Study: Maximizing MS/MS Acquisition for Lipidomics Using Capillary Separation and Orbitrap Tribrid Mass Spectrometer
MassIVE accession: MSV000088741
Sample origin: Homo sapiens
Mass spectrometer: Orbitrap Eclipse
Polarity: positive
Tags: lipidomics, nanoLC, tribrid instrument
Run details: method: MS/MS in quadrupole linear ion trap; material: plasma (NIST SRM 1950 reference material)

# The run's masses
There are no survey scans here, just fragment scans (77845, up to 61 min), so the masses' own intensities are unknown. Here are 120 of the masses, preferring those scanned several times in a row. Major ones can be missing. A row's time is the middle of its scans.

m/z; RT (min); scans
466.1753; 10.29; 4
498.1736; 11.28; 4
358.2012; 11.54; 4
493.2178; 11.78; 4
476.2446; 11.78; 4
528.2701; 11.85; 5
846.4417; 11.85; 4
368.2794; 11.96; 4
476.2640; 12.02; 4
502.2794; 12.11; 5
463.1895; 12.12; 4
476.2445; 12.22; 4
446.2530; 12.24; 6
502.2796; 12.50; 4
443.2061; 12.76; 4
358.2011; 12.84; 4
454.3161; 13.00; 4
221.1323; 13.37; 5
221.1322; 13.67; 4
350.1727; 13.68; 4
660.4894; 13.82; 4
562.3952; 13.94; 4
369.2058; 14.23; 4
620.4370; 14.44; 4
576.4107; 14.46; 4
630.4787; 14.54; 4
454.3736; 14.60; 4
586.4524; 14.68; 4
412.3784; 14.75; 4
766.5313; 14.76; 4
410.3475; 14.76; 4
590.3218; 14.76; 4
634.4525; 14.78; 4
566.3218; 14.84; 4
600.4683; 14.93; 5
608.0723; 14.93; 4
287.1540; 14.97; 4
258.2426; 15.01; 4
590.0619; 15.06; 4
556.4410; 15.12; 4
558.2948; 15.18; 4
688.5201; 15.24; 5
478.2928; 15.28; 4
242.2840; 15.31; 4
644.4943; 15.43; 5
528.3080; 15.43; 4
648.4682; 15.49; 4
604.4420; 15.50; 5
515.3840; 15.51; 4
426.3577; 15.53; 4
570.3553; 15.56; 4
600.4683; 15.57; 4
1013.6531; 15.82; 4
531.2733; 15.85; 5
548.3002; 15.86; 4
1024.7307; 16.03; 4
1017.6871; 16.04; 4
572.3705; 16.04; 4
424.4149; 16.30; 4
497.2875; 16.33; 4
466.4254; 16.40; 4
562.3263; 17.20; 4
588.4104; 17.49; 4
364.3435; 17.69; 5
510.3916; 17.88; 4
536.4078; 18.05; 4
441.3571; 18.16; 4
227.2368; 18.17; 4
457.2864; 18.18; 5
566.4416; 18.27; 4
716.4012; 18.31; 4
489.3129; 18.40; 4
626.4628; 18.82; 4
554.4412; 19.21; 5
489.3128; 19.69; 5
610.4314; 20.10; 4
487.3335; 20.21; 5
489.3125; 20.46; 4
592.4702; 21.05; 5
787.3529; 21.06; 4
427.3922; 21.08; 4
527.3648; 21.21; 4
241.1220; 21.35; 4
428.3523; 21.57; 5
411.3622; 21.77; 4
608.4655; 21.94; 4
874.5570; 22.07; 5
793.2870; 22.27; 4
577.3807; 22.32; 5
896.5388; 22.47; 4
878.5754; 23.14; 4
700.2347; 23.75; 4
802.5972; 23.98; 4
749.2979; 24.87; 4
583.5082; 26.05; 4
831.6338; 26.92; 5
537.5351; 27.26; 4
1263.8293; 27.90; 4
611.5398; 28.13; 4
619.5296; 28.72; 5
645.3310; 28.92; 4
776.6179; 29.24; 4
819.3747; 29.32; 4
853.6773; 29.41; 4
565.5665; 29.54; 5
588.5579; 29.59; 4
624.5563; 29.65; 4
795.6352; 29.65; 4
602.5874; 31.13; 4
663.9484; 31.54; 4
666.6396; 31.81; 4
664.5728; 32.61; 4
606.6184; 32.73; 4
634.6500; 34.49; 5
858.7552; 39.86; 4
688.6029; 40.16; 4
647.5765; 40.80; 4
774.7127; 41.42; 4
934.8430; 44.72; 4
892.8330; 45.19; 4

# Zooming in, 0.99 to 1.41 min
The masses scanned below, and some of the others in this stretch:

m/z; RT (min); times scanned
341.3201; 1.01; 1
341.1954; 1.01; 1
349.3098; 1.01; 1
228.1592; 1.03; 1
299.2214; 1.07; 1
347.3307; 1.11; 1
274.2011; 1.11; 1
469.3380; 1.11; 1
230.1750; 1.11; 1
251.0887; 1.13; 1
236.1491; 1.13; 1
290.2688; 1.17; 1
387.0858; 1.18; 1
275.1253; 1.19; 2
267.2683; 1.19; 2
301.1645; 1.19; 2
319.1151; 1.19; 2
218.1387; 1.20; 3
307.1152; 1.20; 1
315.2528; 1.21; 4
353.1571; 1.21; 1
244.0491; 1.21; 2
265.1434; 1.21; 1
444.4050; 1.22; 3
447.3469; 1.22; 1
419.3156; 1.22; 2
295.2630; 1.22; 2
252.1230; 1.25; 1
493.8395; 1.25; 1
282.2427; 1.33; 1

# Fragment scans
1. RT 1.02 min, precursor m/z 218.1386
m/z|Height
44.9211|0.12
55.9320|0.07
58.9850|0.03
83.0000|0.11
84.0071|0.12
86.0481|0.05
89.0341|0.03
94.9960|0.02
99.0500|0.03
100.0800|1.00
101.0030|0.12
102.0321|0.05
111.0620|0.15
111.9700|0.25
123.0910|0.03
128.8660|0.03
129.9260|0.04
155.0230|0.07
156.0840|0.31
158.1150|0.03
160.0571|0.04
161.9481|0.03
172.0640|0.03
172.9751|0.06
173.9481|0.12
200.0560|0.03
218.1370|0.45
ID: Ion formula probably C10H20NO4+. Much of the strong signal is not assigned to this ion.

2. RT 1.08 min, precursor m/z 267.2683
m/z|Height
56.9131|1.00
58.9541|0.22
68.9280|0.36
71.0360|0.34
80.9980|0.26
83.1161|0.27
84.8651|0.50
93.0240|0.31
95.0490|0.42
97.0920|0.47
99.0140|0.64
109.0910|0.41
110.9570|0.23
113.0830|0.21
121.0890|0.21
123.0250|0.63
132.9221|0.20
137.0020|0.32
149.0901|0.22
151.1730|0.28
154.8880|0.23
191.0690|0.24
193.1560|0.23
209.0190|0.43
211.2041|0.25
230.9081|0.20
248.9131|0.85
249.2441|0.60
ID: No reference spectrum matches. No confident formula. Losses from the precursor: C4H8 to 211.2041.

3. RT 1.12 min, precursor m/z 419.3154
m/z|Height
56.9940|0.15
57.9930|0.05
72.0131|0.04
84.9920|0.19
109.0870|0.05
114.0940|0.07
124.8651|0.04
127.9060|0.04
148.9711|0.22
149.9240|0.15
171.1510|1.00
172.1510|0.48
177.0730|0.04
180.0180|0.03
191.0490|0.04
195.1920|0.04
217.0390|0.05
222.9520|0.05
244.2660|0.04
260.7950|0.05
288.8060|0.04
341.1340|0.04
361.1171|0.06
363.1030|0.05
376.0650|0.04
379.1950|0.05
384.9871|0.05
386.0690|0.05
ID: Ion formula probably C26H43O4+. Much of the strong signal is not assigned to this ion.

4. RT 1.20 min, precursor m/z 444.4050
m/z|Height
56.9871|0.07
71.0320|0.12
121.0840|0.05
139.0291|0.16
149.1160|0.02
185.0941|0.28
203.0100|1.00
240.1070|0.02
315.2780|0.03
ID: The ion is C26H54NO4+. This scan alone may not settle the call. Much of the strong signal is not assigned to this ion.

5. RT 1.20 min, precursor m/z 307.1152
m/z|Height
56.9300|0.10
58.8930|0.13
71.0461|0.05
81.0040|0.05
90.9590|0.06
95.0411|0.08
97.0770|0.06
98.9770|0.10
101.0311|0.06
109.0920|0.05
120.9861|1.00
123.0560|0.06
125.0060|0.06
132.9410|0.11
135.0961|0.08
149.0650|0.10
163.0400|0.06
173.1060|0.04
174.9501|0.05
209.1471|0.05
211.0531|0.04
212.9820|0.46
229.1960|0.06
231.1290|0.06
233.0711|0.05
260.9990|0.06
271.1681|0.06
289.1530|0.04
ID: Ion formula probably C14H20NaO6+. This ion alone may not settle the call. Much of the strong signal is not assigned to this ion.

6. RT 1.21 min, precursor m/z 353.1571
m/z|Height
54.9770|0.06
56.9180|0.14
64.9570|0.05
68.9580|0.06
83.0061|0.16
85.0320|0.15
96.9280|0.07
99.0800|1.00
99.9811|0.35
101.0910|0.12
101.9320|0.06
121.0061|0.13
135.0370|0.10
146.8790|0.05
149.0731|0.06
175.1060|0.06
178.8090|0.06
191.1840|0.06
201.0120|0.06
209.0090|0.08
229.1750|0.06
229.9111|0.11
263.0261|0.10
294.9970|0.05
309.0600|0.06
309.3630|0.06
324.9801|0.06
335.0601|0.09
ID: Ion formula probably C16H26NaO7+.

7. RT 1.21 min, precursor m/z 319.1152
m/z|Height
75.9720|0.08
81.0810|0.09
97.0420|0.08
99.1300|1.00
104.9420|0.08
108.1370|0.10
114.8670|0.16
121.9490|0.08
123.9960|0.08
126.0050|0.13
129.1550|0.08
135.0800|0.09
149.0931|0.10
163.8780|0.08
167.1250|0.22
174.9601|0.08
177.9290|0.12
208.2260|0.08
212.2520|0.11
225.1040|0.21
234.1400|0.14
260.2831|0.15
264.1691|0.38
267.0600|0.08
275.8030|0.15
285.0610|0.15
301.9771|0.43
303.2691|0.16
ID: Ion formula probably C15H20NaO6+. This ion alone may not settle the call. Much of the strong signal is not assigned to this ion.

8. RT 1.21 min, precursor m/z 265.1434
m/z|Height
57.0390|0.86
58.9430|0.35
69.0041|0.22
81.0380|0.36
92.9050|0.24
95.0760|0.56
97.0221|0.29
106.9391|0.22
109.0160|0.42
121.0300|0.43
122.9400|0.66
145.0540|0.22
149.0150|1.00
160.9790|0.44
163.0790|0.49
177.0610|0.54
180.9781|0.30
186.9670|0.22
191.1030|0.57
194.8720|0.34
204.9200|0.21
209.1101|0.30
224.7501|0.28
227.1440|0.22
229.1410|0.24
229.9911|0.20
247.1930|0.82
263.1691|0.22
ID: Ion formula probably C15H21O4+. Much of the strong signal is not assigned to this ion.

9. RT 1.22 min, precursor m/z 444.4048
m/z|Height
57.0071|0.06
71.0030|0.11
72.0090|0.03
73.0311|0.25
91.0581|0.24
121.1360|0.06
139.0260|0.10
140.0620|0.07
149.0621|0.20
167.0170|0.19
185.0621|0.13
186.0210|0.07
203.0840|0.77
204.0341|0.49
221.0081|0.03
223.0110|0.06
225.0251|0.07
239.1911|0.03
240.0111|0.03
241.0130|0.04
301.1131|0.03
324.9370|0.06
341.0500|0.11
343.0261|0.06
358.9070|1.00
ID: Ion formula probably C26H54NO4+. This scan alone may not settle the call. Much of the strong signal is not assigned to this ion.

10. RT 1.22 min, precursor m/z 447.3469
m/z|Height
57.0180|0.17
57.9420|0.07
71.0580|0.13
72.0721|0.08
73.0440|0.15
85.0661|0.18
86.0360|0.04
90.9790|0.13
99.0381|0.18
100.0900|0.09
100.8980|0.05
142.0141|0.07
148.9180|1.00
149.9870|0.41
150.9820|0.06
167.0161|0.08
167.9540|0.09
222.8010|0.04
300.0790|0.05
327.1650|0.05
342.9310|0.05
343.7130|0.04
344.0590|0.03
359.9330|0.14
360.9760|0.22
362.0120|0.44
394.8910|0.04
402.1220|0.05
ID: Ion formula probably C28H47O4+. Much of the strong signal is not assigned to this ion.

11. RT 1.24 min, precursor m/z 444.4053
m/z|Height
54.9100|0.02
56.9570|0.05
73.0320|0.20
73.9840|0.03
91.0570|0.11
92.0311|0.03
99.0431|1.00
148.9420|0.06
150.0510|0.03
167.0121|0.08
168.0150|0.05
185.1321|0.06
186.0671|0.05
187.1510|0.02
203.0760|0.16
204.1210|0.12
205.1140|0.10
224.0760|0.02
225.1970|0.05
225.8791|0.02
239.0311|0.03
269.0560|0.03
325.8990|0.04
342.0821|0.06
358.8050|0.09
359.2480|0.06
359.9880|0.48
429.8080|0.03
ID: Ion formula probably C26H54NO4+.

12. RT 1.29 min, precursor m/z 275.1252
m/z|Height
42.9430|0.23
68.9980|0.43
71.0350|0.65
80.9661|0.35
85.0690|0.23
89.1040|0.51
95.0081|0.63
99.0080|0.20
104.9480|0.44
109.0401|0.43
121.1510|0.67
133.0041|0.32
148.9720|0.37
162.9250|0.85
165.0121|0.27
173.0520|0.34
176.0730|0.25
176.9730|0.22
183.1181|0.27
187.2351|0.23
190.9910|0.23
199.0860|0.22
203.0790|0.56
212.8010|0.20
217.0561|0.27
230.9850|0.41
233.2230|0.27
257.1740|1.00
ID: Ion formula probably C14H20NaO4+. This scan alone may not settle the call. Much of the strong signal is not assigned to this ion.

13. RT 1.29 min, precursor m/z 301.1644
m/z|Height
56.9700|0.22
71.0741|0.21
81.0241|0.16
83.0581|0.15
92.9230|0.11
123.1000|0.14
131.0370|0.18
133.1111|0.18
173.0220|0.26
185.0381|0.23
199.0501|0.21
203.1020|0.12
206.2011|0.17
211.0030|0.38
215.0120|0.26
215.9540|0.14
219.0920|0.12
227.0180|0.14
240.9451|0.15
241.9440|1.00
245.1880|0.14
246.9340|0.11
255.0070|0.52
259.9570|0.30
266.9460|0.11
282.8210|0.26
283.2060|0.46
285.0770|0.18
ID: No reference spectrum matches. No confident formula.

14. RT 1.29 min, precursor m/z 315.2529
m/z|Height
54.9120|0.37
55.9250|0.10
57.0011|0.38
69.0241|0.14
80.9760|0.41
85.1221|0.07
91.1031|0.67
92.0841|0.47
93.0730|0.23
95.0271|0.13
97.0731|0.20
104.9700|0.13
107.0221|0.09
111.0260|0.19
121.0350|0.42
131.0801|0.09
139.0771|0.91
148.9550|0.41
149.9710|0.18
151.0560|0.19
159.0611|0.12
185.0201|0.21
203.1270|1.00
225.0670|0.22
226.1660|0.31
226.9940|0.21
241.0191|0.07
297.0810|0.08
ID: Ion formula probably C18H35O4+. Much of the strong signal is not assigned to this ion.

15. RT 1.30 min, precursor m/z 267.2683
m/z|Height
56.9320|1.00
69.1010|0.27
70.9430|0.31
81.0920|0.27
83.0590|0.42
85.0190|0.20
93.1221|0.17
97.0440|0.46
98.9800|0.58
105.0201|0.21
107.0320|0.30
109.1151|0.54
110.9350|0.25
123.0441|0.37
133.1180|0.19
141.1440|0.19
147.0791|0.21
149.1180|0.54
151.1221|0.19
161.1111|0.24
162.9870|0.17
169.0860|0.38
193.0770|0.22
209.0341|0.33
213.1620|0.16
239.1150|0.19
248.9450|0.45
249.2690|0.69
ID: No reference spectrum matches. No confident formula.

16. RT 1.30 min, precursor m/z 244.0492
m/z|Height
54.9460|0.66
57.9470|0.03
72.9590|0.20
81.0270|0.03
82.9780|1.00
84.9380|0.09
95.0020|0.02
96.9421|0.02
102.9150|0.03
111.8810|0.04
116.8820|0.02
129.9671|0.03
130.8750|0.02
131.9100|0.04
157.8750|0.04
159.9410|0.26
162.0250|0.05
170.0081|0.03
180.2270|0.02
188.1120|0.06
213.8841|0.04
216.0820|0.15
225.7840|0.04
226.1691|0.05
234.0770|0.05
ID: Reads as inorganic or metal-containing ion.

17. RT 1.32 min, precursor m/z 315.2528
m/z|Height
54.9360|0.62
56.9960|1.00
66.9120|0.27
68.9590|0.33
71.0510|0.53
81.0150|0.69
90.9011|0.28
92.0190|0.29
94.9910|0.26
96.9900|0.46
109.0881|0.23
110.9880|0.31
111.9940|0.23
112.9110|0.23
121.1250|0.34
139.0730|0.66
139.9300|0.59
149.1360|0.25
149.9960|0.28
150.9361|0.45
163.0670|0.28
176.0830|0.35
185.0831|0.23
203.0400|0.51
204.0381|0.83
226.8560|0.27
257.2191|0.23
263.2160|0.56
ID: Ion formula probably C18H35O4+. This scan alone may not settle the call. Much of the strong signal is not assigned to this ion.

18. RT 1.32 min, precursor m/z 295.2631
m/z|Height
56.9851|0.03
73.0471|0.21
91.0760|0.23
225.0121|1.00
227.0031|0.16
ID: Reads as siloxane background ion. This scan alone may not settle the call.

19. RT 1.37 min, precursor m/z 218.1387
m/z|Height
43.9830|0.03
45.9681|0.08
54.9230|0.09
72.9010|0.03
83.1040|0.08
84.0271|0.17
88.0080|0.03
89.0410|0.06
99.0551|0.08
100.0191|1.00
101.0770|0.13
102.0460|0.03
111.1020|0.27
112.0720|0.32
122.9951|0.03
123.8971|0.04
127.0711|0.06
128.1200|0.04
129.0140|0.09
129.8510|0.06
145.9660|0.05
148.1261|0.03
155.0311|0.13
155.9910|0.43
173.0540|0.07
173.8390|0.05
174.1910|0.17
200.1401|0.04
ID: Ion formula probably C10H20NO4+.

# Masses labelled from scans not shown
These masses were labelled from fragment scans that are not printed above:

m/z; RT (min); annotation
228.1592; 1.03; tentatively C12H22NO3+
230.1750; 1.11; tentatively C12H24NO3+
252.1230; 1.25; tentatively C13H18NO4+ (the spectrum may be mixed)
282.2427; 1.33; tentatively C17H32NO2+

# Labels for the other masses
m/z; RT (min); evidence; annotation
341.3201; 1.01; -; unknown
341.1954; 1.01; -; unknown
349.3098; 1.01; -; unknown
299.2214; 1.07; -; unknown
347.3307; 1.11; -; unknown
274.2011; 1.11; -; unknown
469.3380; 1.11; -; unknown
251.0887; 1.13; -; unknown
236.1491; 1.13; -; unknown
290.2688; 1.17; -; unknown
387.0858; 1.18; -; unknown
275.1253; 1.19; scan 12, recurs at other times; tentatively C14H20NaO4+ (the spectrum may be mixed) (perhaps background, or a peak's tail)
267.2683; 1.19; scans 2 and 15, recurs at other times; unknown (perhaps background, or a peak's tail)
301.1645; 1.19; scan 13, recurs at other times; unknown (perhaps background, or a peak's tail)
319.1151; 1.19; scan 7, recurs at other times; tentatively C15H20NaO6+ (the spectrum may be mixed) (perhaps background, or a peak's tail)
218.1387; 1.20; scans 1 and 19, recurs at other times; tentatively C10H20NO4+ (the spectrum may be mixed) (perhaps background, or a peak's tail)
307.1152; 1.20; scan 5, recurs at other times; tentatively C14H20NaO6+ (the spectrum may be mixed) (perhaps background, or a peak's tail)
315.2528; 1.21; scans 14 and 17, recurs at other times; tentatively C18H35O4+ (the spectrum may be mixed) (perhaps background, or a peak's tail)
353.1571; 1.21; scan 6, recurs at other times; tentatively C16H26NaO7+ (perhaps background, or a peak's tail)
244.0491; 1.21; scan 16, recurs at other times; probably an inorganic or metal-containing ion (perhaps background, or a peak's tail)
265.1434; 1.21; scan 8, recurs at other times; tentatively C15H21O4+ (the spectrum may be mixed) (perhaps background, or a peak's tail)
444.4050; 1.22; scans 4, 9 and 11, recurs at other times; probably C26H54NO4+ (the spectrum may be mixed) (perhaps background, or a peak's tail)
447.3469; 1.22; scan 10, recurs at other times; tentatively C28H47O4+ (the spectrum may be mixed) (perhaps background, or a peak's tail)
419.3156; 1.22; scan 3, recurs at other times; tentatively C26H43O4+ (the spectrum may be mixed) (perhaps background, or a peak's tail)
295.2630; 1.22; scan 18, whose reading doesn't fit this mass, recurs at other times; unknown (perhaps background, or a peak's tail)
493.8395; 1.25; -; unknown